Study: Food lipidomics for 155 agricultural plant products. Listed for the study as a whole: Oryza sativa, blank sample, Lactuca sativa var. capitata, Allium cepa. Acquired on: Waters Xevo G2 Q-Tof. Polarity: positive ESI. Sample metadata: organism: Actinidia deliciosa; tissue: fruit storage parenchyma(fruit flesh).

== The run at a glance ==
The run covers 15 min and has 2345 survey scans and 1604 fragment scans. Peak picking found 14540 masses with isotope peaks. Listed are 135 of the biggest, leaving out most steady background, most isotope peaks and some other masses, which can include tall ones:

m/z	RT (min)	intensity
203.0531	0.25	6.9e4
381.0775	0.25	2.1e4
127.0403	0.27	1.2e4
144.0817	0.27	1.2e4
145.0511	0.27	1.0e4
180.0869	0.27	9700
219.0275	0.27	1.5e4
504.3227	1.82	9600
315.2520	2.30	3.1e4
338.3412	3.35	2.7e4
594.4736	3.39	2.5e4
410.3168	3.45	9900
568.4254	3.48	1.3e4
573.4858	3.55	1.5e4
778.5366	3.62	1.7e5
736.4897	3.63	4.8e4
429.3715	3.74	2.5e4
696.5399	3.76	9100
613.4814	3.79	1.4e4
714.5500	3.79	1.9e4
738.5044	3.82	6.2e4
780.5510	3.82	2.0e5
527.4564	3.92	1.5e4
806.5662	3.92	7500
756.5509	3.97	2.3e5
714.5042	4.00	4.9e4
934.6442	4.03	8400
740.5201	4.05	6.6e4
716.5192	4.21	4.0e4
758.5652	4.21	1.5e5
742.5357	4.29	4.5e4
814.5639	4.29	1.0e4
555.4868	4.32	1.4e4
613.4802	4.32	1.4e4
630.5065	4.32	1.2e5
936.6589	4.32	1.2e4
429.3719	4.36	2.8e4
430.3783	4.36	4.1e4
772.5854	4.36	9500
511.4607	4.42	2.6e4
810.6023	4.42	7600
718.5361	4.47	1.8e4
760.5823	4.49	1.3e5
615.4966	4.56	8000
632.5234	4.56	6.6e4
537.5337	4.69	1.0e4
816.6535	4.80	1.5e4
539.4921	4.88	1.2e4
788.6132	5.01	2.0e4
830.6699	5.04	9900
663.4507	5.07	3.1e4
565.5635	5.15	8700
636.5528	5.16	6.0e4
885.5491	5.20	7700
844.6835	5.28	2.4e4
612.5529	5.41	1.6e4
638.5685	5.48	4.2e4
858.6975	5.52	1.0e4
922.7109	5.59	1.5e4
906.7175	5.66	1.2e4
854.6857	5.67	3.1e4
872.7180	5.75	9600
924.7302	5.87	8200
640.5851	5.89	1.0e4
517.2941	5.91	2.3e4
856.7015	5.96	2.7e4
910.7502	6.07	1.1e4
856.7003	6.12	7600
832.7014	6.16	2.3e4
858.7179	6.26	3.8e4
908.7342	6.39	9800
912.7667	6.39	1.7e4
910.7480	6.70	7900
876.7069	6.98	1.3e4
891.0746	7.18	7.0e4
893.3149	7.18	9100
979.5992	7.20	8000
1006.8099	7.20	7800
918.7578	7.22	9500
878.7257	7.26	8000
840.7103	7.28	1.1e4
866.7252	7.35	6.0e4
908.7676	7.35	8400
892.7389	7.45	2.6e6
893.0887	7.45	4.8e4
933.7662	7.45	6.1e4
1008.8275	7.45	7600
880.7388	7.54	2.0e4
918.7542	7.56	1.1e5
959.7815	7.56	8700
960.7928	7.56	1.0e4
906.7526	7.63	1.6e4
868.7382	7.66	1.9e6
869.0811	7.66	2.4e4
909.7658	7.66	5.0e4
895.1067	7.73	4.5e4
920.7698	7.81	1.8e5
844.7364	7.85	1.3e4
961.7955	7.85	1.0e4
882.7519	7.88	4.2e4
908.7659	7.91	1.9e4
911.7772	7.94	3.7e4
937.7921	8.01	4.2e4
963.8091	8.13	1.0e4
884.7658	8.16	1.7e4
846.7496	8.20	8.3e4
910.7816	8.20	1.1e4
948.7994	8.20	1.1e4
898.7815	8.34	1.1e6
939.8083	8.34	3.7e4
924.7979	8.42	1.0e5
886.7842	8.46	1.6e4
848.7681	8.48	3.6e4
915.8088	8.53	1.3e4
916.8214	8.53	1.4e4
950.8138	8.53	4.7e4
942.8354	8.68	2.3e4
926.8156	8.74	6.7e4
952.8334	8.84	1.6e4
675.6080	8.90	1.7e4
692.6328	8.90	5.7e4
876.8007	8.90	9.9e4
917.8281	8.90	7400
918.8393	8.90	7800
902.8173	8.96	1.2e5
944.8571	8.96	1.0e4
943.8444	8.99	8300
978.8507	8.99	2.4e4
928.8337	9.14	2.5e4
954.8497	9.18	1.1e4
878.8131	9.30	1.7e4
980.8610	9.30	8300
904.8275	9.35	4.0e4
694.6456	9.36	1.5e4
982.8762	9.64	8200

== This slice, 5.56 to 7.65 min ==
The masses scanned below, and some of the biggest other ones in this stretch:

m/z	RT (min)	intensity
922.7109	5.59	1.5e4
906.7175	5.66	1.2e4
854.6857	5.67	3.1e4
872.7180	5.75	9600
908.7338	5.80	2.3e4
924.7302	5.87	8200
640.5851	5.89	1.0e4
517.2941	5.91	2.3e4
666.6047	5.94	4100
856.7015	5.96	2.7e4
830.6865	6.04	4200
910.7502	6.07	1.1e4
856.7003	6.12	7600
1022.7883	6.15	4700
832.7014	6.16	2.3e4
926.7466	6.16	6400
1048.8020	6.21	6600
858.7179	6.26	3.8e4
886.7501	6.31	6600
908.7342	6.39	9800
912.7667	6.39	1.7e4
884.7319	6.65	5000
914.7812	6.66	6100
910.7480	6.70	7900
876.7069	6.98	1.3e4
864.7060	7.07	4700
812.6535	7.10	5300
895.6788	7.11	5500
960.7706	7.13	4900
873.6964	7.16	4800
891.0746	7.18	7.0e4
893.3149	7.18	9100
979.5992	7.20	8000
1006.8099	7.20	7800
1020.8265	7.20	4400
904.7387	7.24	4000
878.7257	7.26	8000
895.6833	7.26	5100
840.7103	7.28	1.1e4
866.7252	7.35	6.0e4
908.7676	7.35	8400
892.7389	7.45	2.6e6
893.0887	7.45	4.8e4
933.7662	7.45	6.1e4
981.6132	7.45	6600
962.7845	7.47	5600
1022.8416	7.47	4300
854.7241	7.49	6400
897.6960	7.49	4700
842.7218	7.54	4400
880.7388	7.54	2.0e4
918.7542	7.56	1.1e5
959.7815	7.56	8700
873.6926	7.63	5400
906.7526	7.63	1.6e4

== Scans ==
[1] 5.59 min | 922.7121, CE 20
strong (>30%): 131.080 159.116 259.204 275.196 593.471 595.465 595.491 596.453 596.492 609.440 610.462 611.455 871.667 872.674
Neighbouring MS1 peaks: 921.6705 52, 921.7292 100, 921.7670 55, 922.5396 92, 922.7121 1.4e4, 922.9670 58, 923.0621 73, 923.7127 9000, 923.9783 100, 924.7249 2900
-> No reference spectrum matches. No formula scored well. Small ions: 131.080 C5H11N2O2+.

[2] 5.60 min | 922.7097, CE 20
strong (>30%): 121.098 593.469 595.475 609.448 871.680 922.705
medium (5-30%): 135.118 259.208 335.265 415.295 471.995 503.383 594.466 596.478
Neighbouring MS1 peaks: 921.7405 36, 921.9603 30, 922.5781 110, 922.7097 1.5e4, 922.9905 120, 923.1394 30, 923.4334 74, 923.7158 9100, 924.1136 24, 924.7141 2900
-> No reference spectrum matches. No formula scored well.

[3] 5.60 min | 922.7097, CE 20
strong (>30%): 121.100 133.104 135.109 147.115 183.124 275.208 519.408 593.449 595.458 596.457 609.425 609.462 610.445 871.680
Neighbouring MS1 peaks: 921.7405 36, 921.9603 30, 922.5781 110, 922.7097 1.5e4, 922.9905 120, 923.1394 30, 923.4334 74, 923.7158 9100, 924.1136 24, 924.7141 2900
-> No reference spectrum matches. No formula scored well.

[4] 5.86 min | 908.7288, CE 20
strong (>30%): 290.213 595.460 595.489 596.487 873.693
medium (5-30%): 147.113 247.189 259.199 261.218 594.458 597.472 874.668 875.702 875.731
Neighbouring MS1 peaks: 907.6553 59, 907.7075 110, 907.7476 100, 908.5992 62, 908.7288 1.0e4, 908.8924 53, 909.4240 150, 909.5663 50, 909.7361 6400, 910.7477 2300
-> Tentative composition C57H98NO7+. This scan alone may not settle the call. Confidence 0.80.
Annotated peaks:
  873.693 C57H93O6+ loss of H2O + NH3
  597.472 C35H65O7+
  596.487 C35H66NO6+
  595.489 C36H67O6+
  595.460 C35H63O7+
  290.213 C18H28NO2+
  247.189 C13H27O4+

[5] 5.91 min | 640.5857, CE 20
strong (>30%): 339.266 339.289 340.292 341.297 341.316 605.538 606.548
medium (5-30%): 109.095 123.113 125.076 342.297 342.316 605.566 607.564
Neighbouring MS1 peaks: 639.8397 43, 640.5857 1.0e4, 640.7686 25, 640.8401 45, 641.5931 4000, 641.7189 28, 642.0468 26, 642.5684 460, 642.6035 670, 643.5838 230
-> Tentative composition C39H78NO5+.

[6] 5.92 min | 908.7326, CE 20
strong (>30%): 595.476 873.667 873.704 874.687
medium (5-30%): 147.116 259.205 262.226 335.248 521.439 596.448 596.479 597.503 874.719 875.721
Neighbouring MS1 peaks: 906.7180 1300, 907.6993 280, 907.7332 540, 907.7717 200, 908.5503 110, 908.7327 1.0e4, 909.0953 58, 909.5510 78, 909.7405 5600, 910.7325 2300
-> Tentative composition C57H98NO7+. This scan alone may not settle the call. Confidence 0.87.
Annotated peaks:
  874.687 C56H92NO6+
  873.704 C57H93O6+ loss of H2O + NH3
  597.503 C36H69O6+
  596.448 C34H62NO7+
  595.476 C39H63O4+
  259.205 C18H27O+
  147.116 C11H15+

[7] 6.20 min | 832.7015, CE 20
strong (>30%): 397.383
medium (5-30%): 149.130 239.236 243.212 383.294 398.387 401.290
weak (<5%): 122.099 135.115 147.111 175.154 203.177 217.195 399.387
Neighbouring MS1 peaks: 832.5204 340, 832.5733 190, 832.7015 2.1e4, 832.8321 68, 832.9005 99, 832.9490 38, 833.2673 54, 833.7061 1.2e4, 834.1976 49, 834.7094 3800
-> Formula C51H90O7, ion [M+NH4]+. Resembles Sitoindoside I (CCCCCCCCCCCCCCCC(=O)OCC1OC(OC2CCC3(C)C(=CCC4C3CCC3(C)C(C(C)CCC(CC)C(C)C)CCC43)C2)C(O)C(O)C1O) but not peak for peak; possibly an isomer. Branching and double-bond position are not determined by this spectrum.
Annotated peaks:
  401.290 C22H41O6+
  397.383 C29H49+
  243.212 C18H27+
  239.236 C16H31O+
  217.195 C16H25+
  203.177 C15H23+

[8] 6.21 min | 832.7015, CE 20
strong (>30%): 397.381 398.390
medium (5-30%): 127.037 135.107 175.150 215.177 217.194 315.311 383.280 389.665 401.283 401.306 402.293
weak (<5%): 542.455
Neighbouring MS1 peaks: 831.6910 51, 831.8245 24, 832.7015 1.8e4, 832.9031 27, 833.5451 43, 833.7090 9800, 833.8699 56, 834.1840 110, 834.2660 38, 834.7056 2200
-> Tentative: Sitoindoside I (C51H90O7, [M+NH4]+), CCCCCCCCCCCCCCCC(=O)OCC1OC(OC2CCC3(C)C(=CCC4C3CCC3(C)C(C(C)CCC(CC)C(C)C)CCC43)C2)C(O)C(O)C1O, or a close isomer. Branching and double-bond position are not determined by this spectrum. Compound class: Steroids and steroid derivatives.
Annotated peaks:
  401.283 C29H37O+
  397.381 C29H49+
  383.280 C22H39O5+
  217.194 C16H25+
  175.150 C13H19+

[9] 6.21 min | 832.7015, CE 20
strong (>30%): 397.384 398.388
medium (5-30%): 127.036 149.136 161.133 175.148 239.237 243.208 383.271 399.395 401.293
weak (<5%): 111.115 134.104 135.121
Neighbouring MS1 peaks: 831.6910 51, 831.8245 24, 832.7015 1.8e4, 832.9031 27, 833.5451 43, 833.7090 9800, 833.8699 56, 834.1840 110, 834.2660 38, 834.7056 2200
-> Formula C51H90O7, ion [M+NH4]+. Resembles Sitoindoside I (CCCCCCCCCCCCCCCC(=O)OCC1OC(OC2CCC3(C)C(=CCC4C3CCC3(C)C(C(C)CCC(CC)C(C)C)CCC43)C2)C(O)C(O)C1O) but not peak for peak; possibly an isomer. Chain, branch and double-bond positions are not determined.
Annotated peaks:
  399.395 C29H51+
  397.384 C29H49+
  383.271 C29H35+
  239.237 C16H31O+
  175.148 C13H19+
  161.133 C12H17+

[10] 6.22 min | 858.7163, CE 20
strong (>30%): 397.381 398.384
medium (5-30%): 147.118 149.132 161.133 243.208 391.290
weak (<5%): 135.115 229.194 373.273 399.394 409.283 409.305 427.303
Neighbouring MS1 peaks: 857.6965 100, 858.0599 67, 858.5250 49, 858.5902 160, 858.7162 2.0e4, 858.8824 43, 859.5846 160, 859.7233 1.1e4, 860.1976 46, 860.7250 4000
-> Likely formula C53H92O7 ([M+NH4]+, ion C53H96NO7+). Confidence 0.98.
Annotated peaks:
  397.381 C29H49+
  373.273 C24H37O3+
  243.208 C18H27+
  161.133 C12H17+
  149.132 C11H17+
  147.118 C11H15+

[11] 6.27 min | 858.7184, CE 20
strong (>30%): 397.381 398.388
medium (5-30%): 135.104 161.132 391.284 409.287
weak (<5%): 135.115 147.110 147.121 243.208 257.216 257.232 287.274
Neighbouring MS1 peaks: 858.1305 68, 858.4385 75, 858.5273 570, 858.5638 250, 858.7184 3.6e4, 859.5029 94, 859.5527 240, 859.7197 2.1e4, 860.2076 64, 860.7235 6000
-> [M+NH4]+ of C53H92O7: Sitoindoside II, CCCCCCCCC=CCCCCCCCC(=O)OCC1OC(OC2CCC3(C)C(=CCC4C3CCC3(C)C(C(C)CCC(CC)C(C)C)CCC43)C2)C(O)C(O)C1O, or an isomer much like it. Confidence 0.95. Class: Steroids and steroid derivatives.
Chance of each structure for C53H92O7 [M+NH4]+:
  Sitoindoside II, CCCCCCCCC=CCCCCCCCC(=O)OCC1OC(OC2CCC3(C)C(=CCC4C3CCC3(C)C(C(C)CCC(CC)C(C)C)CCC43)C2)C(O)C(O)C1O, p=42%
  other, p=58%
Annotated peaks:
  409.287 C31H37+
  397.381 C29H49+
  391.284 C24H39O4+
  161.132 C12H17+

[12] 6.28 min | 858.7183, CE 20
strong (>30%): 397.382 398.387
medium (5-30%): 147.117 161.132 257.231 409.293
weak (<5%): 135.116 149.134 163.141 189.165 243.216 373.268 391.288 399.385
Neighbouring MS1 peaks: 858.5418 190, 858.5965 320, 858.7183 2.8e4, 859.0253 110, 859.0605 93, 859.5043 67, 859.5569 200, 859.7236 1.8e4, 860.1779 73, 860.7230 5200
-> [M+NH4]+ of C53H92O7: Sitoindoside II, CCCCCCCCC=CCCCCCCCC(=O)OCC1OC(OC2CCC3(C)C(=CCC4C3CCC3(C)C(C(C)CCC(CC)C(C)C)CCC43)C2)C(O)C(O)C1O, or an isomer much like it. Confidence 0.96. Class: Steroids and steroid derivatives.
Chance of each structure for C53H92O7 [M+NH4]+:
  Sitoindoside II, CCCCCCCCC=CCCCCCCCC(=O)OCC1OC(OC2CCC3(C)C(=CCC4C3CCC3(C)C(C(C)CCC(CC)C(C)C)CCC43)C2)C(O)C(O)C1O, p=40%
  other, p=60%
Annotated peaks:
  397.382 C29H49+
  161.132 C12H17+
  147.117 C11H15+

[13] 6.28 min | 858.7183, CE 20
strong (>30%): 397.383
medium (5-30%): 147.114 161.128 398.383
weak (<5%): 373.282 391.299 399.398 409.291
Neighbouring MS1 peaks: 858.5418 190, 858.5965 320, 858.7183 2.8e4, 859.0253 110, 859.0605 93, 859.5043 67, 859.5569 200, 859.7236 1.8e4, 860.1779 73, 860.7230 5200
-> [M+NH4]+ of C53H92O7: Sitoindoside II, CCCCCCCCC=CCCCCCCCC(=O)OCC1OC(OC2CCC3(C)C(=CCC4C3CCC3(C)C(C(C)CCC(CC)C(C)C)CCC43)C2)C(O)C(O)C1O, or an isomer much like it. Confidence 0.96. Class: Steroids and steroid derivatives.
Chance of each structure for C53H92O7 [M+NH4]+:
  Sitoindoside II, CCCCCCCCC=CCCCCCCCC(=O)OCC1OC(OC2CCC3(C)C(=CCC4C3CCC3(C)C(C(C)CCC(CC)C(C)C)CCC43)C2)C(O)C(O)C1O, p=35%
  other, p=65%
Annotated peaks:
  397.383 C29H49+

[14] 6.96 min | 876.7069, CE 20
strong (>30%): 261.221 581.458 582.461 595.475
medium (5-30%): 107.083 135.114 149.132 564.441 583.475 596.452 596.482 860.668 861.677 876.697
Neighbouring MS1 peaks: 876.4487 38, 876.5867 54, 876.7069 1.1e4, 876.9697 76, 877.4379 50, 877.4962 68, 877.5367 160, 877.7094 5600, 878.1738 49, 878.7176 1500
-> Lipid: TG 53:9 (C56H90O6, [M+NH4]+).
Annotated peaks:
  860.668 C55H90NO6+ loss of CH4
  595.475 C39H63O4+
  583.475 C38H63O4+
  581.458 C38H61O4+
  564.441 C37H58NO3+
  261.221 C18H29O+
  149.132 C11H17+

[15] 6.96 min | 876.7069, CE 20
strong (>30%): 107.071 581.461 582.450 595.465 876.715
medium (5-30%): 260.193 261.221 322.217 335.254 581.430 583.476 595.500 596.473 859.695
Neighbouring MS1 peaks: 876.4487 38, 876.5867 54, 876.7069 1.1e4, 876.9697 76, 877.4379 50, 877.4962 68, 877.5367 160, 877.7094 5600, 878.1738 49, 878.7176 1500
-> The ion is C56H94NO6+. Confidence 0.95. Class: Glycerolipids.
Annotated peaks:
  876.715 precursor
  596.473 C38H62NO4+
  583.476 C38H63O4+
  582.450 C37H60NO4+
  581.461 C38H61O4+
  322.217 C22H28NO+
  261.221 C18H29O+
  107.071 C4H11O3+

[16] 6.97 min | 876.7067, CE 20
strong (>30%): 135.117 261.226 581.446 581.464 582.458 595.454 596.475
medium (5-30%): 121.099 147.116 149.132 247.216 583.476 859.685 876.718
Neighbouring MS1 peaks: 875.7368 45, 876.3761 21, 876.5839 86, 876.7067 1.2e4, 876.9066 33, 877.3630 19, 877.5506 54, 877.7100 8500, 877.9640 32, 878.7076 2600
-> The ion is C56H94NO6+. Confidence 0.93.
Annotated peaks:
  876.718 precursor
  859.685 C56H91O6+ loss of NH3
  583.476 C38H63O4+
  582.458 C37H60NO4+
  149.132 C11H17+
  147.116 C11H15+

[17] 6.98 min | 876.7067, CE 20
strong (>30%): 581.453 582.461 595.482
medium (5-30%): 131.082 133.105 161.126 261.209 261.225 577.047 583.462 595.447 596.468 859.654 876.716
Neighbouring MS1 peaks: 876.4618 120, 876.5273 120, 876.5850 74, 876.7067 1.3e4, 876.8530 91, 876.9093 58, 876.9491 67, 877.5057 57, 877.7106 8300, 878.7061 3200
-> The ion is C56H94NO6+. Confidence 0.97. Class: Glycerolipids.
Annotated peaks:
  876.716 precursor
  596.468 C38H62NO4+
  581.453 C38H61O4+

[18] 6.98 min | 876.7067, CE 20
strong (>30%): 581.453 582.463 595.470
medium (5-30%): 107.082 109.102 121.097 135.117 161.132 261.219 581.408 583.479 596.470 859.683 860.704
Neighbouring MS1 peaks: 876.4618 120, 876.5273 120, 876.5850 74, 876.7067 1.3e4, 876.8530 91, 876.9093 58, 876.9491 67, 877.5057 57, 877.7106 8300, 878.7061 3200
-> triacylglycerol; TG 53:9; C56H90O6; [M+NH4]+.
Annotated peaks:
  859.683 C56H91O6+ loss of NH3
  596.470 C38H62NO4+
  595.470 C39H63O4+
  581.453 C38H61O4+
  261.219 C18H29O+
  161.132 C12H17+
  109.102 C8H13+

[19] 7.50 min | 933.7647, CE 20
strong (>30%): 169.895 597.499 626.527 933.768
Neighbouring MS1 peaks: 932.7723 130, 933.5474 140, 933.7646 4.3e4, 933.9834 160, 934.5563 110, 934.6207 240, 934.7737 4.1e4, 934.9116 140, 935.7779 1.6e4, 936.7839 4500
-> The ion is C59H101N2O6+. This ion alone may not settle the call. Confidence 0.92.
Annotated peaks:
  933.768 precursor
  626.527 C44H68NO+

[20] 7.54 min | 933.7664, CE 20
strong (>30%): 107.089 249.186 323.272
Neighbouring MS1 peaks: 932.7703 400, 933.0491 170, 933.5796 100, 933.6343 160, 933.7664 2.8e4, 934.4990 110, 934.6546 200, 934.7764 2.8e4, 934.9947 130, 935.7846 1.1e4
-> The ion is C59H101N2O6+. This ion alone may not settle the call. Confidence 0.96.
Annotated peaks:
  249.186 C16H25O2+

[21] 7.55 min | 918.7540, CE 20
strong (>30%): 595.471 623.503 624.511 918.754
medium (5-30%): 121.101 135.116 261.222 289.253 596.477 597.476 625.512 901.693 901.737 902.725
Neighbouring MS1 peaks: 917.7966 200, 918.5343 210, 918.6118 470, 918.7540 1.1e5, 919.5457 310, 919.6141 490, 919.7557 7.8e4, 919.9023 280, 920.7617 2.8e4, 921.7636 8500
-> Level 3: TG 56:9 | C59H96O6 | [M+NH4]+. Sum composition; the individual chains are not resolved.
Annotated peaks:
  918.754 precursor
  902.725 C58H96NO6+ loss of CH4
  901.737 C59H97O6+ loss of NH3
  623.503 C41H67O4+
  595.471 C39H63O4+
  289.253 C20H33O+
  261.222 C18H29O+

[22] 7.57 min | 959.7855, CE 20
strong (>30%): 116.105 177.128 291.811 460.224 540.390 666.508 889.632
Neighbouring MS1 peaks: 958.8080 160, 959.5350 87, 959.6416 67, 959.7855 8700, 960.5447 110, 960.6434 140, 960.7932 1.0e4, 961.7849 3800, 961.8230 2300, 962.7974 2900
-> Tentative composition C61H103N2O6+. This ion alone may not settle the call. Confidence 0.88.
Annotated peaks:
  666.508 C42H68NO5+
  177.128 C12H17O+

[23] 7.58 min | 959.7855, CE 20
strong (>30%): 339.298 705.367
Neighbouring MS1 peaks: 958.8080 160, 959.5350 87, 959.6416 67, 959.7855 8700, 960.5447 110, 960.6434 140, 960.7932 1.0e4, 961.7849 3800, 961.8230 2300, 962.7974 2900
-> Tentative composition C61H103N2O6+. This ion alone may not settle the call. Confidence 0.87.
Annotated peaks:
  339.298 C20H39N2O2+

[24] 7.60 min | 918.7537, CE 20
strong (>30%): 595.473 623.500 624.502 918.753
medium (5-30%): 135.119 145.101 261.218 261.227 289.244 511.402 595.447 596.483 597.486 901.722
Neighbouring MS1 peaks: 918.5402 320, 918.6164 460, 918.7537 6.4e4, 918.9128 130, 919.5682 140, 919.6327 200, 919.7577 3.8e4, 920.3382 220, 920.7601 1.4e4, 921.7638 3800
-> The ion is C59H100NO6+. Confidence 0.97. Class: Glycerolipids.
Annotated peaks:
  918.753 precursor
  901.722 C59H97O6+ loss of NH3
  624.502 C40H66NO4+
  623.500 C41H67O4+
  596.483 C35H66NO6+
  595.473 C39H63O4+
  511.402 C30H55O6+
  145.101 C11H13+

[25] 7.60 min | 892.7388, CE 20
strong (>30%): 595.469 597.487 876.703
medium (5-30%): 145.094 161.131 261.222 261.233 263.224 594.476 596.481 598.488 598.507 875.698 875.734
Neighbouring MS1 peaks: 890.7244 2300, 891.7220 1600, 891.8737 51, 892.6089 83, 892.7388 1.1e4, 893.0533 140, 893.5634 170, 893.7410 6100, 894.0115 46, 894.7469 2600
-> The ion is C57H98NO6+. Confidence 0.99.
Annotated peaks:
  876.703 C56H94NO6+ loss of CH4
  598.507 C35H68NO6+
  597.487 C39H65O4+
  595.469 C39H63O4+
  594.476 C35H64NO6+
  261.222 C18H29O+

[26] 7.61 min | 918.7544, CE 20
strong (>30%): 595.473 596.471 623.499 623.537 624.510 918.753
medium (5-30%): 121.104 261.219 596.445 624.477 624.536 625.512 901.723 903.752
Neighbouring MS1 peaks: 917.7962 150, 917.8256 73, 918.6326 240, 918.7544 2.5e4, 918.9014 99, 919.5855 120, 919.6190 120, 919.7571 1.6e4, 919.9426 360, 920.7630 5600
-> The ion is C59H100NO6+. Confidence 0.95. Class: Glycerolipids.
Annotated peaks:
  918.753 precursor
  901.723 C59H97O6+ loss of NH3
  624.536 C41H70NO3+
  623.537 C42H71O3+
  623.499 C41H67O4+
  596.471 C38H62NO4+
  595.473 C39H63O4+
  261.219 C18H29O+

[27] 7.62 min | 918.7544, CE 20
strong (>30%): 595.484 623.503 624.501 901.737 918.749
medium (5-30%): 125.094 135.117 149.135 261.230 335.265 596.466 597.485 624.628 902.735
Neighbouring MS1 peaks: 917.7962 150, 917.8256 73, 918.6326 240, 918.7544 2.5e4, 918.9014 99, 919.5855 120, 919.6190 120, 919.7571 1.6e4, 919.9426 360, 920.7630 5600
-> The ion is C59H100NO6+. Confidence 0.95. Class: Glycerolipids.
Annotated peaks:
  918.749 precursor
  901.737 C59H97O6+ loss of NH3
  624.628 C40H82NO3+
  624.501 C40H66NO4+
  623.503 C41H67O4+
  597.485 C39H65O4+
  596.466 C38H62NO4+

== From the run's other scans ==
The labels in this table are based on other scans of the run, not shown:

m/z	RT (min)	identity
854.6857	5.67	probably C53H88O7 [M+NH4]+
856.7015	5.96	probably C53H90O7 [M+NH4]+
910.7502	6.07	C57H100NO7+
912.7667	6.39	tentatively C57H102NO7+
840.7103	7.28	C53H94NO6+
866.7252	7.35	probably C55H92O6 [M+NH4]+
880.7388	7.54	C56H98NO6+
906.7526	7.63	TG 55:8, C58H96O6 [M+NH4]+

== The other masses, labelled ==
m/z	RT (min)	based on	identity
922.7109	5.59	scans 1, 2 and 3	unlabelled
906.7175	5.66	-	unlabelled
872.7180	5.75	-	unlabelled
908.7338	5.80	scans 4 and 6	tentatively C57H98NO7+
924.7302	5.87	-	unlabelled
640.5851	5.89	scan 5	tentatively C39H78NO5+
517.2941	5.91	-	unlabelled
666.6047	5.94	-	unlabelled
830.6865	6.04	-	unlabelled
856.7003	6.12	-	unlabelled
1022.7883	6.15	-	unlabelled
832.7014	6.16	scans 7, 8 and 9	tentatively Sitoindoside I or an isomer, C51H90O7 [M+NH4]+
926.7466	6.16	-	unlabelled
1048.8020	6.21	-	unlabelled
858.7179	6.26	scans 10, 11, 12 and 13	Sitoindoside II or an isomer, C53H92O7 [M+NH4]+
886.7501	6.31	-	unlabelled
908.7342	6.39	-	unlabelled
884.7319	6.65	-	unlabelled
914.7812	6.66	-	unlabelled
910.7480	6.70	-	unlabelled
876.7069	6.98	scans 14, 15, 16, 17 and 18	TG 53:9, C56H90O6 [M+NH4]+
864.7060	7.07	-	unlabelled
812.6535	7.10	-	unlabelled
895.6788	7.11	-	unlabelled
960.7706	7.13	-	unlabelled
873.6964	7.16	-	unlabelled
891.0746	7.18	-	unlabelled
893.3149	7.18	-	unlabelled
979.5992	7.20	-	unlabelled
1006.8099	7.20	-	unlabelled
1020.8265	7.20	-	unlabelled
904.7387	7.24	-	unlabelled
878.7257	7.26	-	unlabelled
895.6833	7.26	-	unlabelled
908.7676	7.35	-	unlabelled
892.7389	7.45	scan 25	C57H98NO6+
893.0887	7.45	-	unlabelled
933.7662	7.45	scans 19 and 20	probably C59H101N2O6+
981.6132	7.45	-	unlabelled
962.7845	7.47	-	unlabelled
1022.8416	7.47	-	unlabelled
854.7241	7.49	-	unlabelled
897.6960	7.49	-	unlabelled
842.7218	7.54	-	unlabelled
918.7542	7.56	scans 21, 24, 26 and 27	TG 56:9, C59H96O6 [M+NH4]+
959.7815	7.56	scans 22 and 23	tentatively C61H103N2O6+
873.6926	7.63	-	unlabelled